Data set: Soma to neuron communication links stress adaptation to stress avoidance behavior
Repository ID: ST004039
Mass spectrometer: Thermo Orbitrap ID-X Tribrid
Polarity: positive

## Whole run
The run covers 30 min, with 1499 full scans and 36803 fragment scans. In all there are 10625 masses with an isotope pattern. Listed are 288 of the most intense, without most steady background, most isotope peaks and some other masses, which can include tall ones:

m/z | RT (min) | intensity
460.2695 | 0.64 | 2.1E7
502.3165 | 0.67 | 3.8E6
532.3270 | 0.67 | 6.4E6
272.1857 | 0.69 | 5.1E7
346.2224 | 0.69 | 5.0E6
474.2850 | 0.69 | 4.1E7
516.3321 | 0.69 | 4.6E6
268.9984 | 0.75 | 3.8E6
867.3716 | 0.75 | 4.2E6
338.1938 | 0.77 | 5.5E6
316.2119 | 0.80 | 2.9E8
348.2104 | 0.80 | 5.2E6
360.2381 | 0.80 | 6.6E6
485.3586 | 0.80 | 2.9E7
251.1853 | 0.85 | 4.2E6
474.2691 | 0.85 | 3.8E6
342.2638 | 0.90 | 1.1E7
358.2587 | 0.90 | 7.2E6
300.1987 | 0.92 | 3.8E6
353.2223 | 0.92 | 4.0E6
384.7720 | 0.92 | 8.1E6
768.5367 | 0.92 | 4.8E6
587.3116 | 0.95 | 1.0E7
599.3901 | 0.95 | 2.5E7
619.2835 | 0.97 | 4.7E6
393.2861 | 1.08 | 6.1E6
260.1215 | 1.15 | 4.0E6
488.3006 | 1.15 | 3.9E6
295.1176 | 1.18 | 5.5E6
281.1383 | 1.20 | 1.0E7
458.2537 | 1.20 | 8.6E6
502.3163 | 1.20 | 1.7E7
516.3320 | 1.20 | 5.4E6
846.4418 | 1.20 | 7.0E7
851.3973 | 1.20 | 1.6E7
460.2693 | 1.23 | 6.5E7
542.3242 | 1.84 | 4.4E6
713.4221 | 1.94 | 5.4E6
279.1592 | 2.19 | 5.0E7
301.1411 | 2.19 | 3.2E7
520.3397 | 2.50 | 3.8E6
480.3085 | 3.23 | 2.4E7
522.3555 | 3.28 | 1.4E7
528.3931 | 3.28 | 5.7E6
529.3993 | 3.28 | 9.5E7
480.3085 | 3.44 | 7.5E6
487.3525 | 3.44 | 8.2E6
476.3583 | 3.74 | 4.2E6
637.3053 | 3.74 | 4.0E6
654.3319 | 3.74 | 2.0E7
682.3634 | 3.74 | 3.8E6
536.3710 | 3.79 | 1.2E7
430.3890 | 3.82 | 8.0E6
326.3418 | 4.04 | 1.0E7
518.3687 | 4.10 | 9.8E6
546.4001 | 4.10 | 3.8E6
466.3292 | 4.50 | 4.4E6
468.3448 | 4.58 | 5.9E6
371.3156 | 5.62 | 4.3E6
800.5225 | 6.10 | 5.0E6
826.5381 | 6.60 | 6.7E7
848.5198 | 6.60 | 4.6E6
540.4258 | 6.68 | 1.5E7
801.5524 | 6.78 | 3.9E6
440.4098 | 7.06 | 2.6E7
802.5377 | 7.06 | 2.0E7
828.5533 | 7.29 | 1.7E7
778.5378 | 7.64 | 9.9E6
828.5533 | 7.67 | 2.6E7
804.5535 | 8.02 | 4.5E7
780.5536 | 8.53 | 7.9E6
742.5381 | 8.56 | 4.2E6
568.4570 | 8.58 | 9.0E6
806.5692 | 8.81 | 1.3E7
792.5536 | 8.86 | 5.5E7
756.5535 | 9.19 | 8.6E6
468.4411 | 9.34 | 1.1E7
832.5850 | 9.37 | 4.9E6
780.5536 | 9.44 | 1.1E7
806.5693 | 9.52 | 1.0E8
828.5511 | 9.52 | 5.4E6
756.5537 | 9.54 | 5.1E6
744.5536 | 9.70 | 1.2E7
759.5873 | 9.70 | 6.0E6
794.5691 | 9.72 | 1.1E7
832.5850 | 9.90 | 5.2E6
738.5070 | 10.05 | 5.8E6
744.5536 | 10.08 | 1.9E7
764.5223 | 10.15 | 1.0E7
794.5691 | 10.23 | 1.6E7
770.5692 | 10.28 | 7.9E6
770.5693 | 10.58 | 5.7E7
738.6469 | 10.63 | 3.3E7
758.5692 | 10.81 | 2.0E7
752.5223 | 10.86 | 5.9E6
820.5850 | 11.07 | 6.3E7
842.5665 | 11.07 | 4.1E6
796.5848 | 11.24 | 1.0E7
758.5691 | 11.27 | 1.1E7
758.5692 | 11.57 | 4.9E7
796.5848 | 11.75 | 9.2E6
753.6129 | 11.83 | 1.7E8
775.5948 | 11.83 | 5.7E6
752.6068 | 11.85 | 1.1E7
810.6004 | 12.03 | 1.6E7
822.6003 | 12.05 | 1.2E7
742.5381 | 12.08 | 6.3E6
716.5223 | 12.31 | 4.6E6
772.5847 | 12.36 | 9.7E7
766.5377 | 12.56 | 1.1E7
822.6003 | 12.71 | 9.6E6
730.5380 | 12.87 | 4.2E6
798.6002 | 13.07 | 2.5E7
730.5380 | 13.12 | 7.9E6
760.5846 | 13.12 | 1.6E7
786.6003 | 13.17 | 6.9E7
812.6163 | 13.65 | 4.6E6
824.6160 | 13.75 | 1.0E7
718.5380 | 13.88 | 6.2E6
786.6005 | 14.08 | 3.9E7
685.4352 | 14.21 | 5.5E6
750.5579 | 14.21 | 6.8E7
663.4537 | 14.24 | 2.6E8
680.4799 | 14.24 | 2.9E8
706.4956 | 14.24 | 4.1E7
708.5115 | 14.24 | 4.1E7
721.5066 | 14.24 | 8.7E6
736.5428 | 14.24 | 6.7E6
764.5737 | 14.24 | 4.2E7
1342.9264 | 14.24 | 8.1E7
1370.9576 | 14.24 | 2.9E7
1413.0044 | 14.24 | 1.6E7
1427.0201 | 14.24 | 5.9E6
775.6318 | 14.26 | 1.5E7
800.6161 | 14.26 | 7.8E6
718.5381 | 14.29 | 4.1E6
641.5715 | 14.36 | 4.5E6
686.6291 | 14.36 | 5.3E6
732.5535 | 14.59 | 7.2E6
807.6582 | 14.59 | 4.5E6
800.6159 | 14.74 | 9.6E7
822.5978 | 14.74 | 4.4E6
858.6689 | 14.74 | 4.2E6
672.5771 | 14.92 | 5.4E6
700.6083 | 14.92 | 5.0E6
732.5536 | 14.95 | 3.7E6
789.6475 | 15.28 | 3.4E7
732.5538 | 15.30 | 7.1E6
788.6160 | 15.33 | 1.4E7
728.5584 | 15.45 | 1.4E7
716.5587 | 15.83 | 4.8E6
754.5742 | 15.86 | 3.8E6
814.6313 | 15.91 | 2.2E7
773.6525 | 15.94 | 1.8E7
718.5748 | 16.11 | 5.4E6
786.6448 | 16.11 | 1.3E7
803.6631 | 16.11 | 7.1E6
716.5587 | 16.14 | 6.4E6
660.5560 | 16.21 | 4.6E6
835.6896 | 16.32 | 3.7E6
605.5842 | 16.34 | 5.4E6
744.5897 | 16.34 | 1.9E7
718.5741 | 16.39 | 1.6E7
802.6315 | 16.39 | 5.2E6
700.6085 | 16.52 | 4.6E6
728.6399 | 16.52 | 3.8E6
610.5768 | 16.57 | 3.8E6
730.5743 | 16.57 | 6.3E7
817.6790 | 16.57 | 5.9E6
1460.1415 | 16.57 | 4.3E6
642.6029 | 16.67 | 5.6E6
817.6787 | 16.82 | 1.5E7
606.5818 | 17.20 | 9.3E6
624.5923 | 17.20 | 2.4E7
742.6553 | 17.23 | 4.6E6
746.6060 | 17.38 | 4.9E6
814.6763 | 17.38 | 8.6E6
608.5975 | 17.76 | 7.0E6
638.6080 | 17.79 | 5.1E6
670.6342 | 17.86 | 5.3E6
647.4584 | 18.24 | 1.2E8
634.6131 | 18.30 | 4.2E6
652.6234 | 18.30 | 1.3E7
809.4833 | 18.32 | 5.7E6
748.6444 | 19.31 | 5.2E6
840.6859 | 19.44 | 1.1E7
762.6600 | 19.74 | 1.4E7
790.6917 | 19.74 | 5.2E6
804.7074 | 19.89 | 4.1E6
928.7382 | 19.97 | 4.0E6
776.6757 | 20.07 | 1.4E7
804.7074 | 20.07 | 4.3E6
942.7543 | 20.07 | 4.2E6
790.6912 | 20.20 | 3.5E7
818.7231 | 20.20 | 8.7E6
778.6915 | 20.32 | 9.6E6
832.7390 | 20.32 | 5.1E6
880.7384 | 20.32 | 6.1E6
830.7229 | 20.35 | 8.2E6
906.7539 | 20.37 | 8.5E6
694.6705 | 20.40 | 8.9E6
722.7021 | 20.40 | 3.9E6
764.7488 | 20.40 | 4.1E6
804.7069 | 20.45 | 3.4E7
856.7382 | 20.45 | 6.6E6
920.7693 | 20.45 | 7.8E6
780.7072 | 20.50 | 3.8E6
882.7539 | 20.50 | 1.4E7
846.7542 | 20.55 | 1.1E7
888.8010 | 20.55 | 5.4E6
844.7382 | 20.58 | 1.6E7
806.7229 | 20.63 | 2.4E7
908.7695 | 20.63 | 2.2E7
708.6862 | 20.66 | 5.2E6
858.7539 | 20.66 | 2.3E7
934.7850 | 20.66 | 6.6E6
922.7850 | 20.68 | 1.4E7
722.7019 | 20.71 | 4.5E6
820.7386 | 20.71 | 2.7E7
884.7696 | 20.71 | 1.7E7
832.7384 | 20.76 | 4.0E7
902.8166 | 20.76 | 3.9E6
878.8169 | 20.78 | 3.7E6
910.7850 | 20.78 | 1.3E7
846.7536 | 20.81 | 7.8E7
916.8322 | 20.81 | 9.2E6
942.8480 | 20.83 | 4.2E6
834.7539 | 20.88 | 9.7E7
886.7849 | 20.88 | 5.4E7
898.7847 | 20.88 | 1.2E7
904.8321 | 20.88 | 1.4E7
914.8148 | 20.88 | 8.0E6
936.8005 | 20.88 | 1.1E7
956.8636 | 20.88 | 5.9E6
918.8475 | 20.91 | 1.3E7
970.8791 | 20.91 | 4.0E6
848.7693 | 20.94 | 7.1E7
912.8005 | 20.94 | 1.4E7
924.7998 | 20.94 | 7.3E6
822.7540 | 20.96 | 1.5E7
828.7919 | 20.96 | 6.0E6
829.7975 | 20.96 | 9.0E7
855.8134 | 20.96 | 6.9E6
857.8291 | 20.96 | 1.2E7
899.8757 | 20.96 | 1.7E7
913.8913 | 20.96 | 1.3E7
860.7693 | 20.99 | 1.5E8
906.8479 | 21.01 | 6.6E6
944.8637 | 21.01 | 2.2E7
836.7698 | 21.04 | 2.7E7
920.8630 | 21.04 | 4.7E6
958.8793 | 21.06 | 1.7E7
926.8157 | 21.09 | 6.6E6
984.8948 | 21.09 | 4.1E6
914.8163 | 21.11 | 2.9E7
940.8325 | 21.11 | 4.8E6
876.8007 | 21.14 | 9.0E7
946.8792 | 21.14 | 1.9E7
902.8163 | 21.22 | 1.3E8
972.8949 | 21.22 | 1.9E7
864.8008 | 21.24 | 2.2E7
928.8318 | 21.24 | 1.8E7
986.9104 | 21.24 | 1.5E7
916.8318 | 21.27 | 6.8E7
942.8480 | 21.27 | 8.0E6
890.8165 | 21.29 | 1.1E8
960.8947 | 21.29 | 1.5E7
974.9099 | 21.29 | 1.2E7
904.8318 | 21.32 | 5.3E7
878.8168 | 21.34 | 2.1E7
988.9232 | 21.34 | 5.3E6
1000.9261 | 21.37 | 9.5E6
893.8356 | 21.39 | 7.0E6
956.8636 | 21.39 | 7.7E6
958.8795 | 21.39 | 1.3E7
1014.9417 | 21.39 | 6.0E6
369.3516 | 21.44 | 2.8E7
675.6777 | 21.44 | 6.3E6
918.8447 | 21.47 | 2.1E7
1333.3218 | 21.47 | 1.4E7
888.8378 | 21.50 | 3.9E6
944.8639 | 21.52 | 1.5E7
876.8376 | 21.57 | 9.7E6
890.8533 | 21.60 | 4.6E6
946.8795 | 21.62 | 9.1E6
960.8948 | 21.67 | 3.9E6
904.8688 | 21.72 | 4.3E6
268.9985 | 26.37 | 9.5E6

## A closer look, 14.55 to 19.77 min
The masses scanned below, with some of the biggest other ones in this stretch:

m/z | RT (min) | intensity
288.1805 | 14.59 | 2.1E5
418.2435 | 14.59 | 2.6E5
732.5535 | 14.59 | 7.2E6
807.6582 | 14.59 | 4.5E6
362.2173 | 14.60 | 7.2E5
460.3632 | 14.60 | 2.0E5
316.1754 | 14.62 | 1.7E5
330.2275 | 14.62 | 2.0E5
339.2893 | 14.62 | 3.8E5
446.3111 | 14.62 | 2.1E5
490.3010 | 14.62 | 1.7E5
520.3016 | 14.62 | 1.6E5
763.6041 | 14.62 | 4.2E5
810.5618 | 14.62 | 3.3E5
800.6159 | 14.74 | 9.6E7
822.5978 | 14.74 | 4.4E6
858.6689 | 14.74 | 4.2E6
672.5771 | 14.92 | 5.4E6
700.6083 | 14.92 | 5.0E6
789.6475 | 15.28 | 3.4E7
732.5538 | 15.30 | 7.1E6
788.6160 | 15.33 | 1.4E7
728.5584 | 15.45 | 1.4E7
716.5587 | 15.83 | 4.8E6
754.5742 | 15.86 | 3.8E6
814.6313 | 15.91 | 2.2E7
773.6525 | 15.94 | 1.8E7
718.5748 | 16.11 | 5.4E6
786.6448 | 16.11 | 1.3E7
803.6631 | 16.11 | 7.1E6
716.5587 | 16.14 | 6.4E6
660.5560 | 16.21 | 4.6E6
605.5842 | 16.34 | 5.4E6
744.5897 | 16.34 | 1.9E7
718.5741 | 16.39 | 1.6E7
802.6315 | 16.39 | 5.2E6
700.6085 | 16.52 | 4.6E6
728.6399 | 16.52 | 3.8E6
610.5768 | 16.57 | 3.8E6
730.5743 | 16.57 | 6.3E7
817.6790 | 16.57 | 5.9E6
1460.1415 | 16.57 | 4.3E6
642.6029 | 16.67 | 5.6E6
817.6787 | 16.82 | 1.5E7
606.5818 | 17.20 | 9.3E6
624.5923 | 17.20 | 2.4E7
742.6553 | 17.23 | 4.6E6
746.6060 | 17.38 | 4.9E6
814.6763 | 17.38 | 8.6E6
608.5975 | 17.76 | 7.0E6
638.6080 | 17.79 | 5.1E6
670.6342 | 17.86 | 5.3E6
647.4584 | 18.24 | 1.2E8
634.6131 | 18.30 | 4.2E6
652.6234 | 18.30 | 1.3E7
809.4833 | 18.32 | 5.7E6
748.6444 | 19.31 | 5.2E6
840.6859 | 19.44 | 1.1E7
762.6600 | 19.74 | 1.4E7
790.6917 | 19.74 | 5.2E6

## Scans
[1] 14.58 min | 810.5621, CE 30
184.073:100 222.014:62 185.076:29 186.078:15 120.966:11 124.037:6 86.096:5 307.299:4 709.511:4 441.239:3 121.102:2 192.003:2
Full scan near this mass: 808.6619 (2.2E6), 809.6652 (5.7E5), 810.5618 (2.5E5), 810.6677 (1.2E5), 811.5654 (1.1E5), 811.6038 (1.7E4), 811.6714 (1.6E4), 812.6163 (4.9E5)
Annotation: Tentative composition C43H82NNaO9P+. Another ion of the same compound would help confirm this.
Peaks: m/z 307.299 C21H39O+; m/z 222.014 C4H10NNaO6P+; m/z 124.037 C4H7NNaO2+; m/z 86.096 C5H12N+

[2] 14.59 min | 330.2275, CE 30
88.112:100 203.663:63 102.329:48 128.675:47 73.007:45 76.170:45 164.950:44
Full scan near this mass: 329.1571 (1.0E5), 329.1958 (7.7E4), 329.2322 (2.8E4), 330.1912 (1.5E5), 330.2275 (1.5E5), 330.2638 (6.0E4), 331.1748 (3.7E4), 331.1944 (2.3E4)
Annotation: Tentative composition C17H32NO5+. This scan alone may not settle the call. Much of the strong signal is not assigned to this ion. The spectrum may be mixed.

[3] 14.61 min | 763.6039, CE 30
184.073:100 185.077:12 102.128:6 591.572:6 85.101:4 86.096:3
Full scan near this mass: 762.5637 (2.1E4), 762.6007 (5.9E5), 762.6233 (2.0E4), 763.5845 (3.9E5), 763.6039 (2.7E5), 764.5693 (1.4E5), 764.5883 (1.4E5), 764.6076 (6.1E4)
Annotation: Likely the lipid PC 34:0 (C42H84NO8P, [M+H]+). What was isolated is the M+1 isotope of that ion. The spectrum may be mixed.

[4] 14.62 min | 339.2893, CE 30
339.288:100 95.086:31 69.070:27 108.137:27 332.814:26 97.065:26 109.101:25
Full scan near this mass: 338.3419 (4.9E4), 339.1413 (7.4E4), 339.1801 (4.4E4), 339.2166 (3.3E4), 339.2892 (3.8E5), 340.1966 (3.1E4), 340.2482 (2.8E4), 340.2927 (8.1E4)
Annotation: Ion formula C21H39O3+; adduct and structure open.
Candidates for C21H38O3 [M+H]+, with the chance of each: Glycidyl oleate, CCCCCCCCC=CCCCCCCCC(=O)OCC1CO1: 0.39; none of these: 0.61
Peaks: m/z 339.288 C21H39O3+ (precursor); m/z 109.101 C8H13+; m/z 97.065 C6H9O+; m/z 95.086 C7H11+; m/z 69.070 C5H9+

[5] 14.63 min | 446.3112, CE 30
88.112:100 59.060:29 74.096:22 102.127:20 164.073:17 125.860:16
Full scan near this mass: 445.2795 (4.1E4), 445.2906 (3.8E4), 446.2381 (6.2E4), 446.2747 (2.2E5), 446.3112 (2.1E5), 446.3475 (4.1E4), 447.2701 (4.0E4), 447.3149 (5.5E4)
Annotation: Small ions: 88.112 C5H14N+, 74.096 C4H12N+, 59.060 C2H7N2+. No confident formula. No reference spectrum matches. The spectrum may be mixed.

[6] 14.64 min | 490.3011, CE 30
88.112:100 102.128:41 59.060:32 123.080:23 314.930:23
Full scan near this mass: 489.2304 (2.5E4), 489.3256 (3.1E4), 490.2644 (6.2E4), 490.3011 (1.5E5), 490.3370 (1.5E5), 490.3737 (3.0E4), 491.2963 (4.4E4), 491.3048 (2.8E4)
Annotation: Small ions: 123.080 C8H11O+, 102.128 C6H16N+, 88.112 C5H14N+, 59.060 C2H7N2+. No confident formula. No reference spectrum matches. The spectrum may be mixed.

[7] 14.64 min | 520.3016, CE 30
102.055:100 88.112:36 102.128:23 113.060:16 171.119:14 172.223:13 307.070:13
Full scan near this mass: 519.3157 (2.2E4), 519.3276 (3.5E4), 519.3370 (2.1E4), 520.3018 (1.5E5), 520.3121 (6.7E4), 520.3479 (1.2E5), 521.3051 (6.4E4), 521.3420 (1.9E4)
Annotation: Small ions: 113.060 C6H9O2+, 102.128 C6H16N+, 102.055 C4H8NO2+, 88.112 C5H14N+. Ranked ion formulas (unconfirmed): C27H42N3O7+, score 0.29. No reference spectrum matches. The spectrum may be mixed.

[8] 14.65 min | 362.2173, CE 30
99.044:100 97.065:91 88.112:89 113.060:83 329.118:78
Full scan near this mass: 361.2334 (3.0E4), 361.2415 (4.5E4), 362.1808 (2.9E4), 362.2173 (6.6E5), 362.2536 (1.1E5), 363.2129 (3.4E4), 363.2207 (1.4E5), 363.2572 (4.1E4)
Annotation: Tentative composition C17H32NO7+.
Peaks: m/z 113.060 C6H9O2+; m/z 99.044 C5H7O2+; m/z 97.065 C6H9O+

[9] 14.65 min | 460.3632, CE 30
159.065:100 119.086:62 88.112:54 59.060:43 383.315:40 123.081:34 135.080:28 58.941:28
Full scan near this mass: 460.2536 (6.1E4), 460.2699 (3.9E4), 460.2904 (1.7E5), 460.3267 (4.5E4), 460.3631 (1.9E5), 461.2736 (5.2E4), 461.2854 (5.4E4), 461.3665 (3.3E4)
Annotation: Ion formula C25H50NO6+; adduct and structure open.
Peaks: m/z 383.315 C23H43O4+ loss of C2H7NO2; m/z 159.065 C7H11O4+; m/z 135.080 C9H11O+; m/z 123.081 C8H11O+; m/z 119.086 C9H11+

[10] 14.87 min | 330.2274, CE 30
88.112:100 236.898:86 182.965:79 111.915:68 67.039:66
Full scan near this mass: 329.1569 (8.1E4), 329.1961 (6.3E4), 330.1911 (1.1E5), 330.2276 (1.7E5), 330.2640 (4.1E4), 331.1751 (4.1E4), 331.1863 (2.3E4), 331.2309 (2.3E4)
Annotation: Tentative composition C17H32NO5+. Much of the strong signal is not assigned to this ion.

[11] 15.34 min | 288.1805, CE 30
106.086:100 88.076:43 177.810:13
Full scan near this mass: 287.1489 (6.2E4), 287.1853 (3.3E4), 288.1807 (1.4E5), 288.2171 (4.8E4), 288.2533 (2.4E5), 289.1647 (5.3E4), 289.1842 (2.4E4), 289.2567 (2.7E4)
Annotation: Ion formula C14H26NO5+; adduct and structure open.
Peaks: m/z 106.086 C4H12NO2+; m/z 88.076 C4H10NO+

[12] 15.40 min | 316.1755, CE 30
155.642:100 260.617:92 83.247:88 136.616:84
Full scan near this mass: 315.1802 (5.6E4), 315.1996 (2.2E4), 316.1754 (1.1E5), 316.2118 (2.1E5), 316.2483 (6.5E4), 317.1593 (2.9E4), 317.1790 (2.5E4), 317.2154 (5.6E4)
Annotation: Tentative composition C15H26NO6+. Another ion of the same compound would help confirm this. Much of the strong signal is not assigned to this ion. The spectrum may be mixed.

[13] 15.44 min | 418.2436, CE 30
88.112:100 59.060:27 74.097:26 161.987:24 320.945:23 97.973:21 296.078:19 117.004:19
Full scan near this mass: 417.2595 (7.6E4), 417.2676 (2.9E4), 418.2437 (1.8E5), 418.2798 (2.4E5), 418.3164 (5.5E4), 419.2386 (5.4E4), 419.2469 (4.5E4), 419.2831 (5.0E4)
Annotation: Small ions: 88.112 C5H14N+, 74.097 C4H12N+, 59.060 C2H7N2+. No confident formula. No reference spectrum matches. The spectrum may be mixed.

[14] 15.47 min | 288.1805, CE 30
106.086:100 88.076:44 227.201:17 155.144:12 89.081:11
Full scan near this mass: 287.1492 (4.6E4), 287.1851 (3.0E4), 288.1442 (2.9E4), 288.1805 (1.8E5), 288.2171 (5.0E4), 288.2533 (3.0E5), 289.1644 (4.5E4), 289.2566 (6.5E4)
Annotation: Ion formula C14H26NO5+; adduct and structure open. This scan alone may not settle the call. The spectrum may be mixed.
Peaks: m/z 106.086 C4H12NO2+; m/z 88.076 C4H10NO+

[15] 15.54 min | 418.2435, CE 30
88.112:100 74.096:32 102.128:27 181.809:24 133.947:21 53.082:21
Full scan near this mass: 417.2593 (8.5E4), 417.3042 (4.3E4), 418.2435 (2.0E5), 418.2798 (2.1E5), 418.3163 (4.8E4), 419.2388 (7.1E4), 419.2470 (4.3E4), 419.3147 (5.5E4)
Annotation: Small ions: 102.128 C6H16N+, 88.112 C5H14N+, 74.096 C4H12N+. Ranked ion formulas (unconfirmed): C20H36NO8+, score 0.39. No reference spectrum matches. The spectrum may be mixed.

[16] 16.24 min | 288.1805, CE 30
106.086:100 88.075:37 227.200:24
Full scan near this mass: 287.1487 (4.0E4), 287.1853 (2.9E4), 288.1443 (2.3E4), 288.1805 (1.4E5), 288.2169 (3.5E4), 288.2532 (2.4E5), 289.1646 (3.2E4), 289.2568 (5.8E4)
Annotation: Tentative composition C14H26NO5+. This scan alone may not settle the call. The spectrum may be mixed.
Peaks: m/z 106.086 C4H12NO2+; m/z 88.075 C4H10NO+

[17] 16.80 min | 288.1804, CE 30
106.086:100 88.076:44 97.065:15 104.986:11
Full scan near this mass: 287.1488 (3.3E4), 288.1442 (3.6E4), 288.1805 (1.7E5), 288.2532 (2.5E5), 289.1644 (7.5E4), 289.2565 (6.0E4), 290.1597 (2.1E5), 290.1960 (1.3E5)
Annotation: Ion formula C14H26NO5+; adduct and structure open.
Peaks: m/z 106.086 C4H12NO2+; m/z 97.065 C6H9O+; m/z 88.076 C4H10NO+

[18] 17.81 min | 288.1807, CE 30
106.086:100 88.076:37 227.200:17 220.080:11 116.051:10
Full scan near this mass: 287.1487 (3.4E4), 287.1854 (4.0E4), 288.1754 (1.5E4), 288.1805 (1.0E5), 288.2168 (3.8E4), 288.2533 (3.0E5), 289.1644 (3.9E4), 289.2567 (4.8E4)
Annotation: Ranked ion formulas (unconfirmed): C14H26NO5+, score 0.55. Assuming C14H26NO5+: peaks explained: 106.086 C4H12NO2+, 88.076 C4H10NO+. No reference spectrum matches. The spectrum may be mixed.

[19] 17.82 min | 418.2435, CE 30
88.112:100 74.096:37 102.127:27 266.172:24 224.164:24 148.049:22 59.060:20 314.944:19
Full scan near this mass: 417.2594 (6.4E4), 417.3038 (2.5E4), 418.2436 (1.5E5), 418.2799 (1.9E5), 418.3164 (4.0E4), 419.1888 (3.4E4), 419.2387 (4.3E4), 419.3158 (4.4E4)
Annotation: Small ions: 102.127 C6H16N+, 88.112 C5H14N+, 74.096 C4H12N+, 59.060 C2H7N2+. No confident formula. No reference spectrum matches. The spectrum may be mixed.

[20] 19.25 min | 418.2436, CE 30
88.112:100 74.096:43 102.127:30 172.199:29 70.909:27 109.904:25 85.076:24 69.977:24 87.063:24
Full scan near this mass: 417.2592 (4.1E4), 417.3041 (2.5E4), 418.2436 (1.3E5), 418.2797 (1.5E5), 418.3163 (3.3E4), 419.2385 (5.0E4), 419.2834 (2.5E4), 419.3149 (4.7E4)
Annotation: Small ions: 88.112 C5H14N+, 85.076 C4H9N2+, 74.096 C4H12N+. Ranked ion formulas (unconfirmed): C20H36NO8+, score 0.15. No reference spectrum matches. The spectrum may be mixed.

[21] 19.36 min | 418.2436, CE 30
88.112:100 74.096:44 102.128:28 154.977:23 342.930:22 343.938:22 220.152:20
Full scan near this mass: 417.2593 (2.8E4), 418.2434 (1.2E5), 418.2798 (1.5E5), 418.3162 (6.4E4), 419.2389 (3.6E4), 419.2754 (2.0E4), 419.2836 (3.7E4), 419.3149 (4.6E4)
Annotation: Small ions: 102.128 C6H16N+, 88.112 C5H14N+, 74.096 C4H12N+. Ranked ion formulas (unconfirmed): C20H36NO8+, score 0.57. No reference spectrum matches. The spectrum may be mixed.

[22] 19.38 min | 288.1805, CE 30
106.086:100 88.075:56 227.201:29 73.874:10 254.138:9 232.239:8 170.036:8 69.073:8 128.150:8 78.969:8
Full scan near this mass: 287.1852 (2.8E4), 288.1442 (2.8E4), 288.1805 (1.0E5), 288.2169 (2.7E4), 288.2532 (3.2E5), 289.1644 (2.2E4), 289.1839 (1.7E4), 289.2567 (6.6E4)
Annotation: Ranked ion formulas (unconfirmed): C14H26NO5+, score 0.54. Assuming C14H26NO5+: assigned ions: 254.138 C13H20NO4+, 106.086 C4H12NO2+, 88.075 C4H10NO+. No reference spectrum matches. The spectrum may be mixed.

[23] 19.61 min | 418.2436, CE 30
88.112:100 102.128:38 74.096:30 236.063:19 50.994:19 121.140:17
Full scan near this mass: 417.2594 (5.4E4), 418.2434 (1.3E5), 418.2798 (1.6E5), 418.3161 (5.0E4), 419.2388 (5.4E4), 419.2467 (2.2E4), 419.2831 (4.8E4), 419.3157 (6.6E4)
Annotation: Small ions: 102.128 C6H16N+, 88.112 C5H14N+, 74.096 C4H12N+. Ranked ion formulas (unconfirmed): C20H36NO8+, score 0.64. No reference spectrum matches. The spectrum may be mixed.

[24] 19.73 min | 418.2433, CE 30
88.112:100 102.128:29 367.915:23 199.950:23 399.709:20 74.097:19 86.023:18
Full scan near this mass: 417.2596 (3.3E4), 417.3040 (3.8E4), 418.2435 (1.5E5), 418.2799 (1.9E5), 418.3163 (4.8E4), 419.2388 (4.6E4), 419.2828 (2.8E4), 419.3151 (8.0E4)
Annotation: Small ions: 102.128 C6H16N+, 88.112 C5H14N+, 74.097 C4H12N+. Ranked ion formulas (unconfirmed): C20H36NO8+, score 0.56. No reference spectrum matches. The spectrum may be mixed.

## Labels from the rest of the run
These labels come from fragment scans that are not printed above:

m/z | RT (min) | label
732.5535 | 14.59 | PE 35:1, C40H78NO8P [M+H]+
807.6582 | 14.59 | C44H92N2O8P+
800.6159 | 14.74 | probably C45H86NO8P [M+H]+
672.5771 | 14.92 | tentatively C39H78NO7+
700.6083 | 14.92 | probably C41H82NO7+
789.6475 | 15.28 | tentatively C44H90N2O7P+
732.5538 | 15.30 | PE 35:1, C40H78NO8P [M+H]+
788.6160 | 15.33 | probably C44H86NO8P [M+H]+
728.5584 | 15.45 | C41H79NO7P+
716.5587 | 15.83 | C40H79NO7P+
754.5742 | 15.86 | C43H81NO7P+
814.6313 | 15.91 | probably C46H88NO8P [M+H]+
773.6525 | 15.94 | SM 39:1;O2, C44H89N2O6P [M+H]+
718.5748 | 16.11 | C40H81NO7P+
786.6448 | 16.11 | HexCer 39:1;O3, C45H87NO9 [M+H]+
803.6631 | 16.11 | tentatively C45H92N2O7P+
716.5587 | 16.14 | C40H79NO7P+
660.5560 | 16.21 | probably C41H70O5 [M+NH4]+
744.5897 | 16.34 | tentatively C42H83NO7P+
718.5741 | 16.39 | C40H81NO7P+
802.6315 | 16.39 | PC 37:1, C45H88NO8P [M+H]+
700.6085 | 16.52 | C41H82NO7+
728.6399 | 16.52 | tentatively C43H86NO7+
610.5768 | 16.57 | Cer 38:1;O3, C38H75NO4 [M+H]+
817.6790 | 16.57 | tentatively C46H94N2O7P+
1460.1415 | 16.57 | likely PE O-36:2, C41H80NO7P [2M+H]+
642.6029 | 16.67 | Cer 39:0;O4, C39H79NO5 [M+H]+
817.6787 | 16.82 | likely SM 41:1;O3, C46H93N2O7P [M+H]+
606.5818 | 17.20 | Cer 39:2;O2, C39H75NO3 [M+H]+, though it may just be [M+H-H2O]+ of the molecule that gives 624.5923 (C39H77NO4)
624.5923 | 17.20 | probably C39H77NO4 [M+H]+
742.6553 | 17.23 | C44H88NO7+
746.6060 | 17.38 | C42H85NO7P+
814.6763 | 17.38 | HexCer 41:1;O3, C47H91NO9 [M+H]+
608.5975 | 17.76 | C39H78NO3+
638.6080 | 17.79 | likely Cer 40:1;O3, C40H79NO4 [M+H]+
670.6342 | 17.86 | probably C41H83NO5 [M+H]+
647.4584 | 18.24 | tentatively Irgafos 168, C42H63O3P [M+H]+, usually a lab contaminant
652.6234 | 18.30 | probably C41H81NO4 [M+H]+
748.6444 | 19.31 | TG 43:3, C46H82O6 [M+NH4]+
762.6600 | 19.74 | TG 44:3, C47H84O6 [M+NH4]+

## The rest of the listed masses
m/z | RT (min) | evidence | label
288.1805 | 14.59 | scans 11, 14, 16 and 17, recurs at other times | C14H26NO5+ (perhaps background, or a peak's tail)
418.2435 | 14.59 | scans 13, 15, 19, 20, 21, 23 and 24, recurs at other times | not assigned (perhaps background, or a peak's tail)
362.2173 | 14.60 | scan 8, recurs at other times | tentatively C17H32NO7+ (perhaps background, or a peak's tail)
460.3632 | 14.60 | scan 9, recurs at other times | C25H50NO6+ (perhaps background, or a peak's tail)
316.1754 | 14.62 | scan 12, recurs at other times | tentatively C15H26NO6+ (the spectrum may be mixed) (perhaps background, or a peak's tail)
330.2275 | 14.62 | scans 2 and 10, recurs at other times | tentatively C17H32NO5+ (the spectrum may be mixed) (perhaps background, or a peak's tail)
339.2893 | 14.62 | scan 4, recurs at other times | C21H39O3+ (perhaps background, or a peak's tail)
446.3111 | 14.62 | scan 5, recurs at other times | not assigned (perhaps background, or a peak's tail)
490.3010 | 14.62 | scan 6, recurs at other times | not assigned (perhaps background, or a peak's tail)
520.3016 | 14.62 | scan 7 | not assigned
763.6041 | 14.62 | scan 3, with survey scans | probably an isotope peak of 762.6006
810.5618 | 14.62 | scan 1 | tentatively C43H82NNaO9P+
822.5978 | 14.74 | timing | probably [M+Na]+ of the molecule that gives 800.6159 (C45H86NO8P)
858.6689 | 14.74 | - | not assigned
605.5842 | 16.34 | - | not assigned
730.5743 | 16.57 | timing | probably [M+H]+ of the molecule that gives 1460.1415 (likely PE O-36:2)
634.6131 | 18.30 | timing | probably [M+H-H2O]+ of the molecule that gives 652.6234 (C41H81NO4)
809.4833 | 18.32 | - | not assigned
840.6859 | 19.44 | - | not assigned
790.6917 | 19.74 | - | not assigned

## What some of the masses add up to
- At 14.74 min, 2 masses probably come from one molecule, C45H86NO8P: 800.6159 [M+H]+ and 822.5978 [M+Na]+.
- At 16.57 min, 2 masses probably come from one molecule, likely PE O-36:2 (C41H80NO7P): 1460.1415 [2M+H]+ and 730.5743 [M+H]+.
- At 18.30 min, 2 masses probably come from one molecule, C41H81NO4: 652.6234 [M+H]+ and 634.6131 [M+H-H2O]+.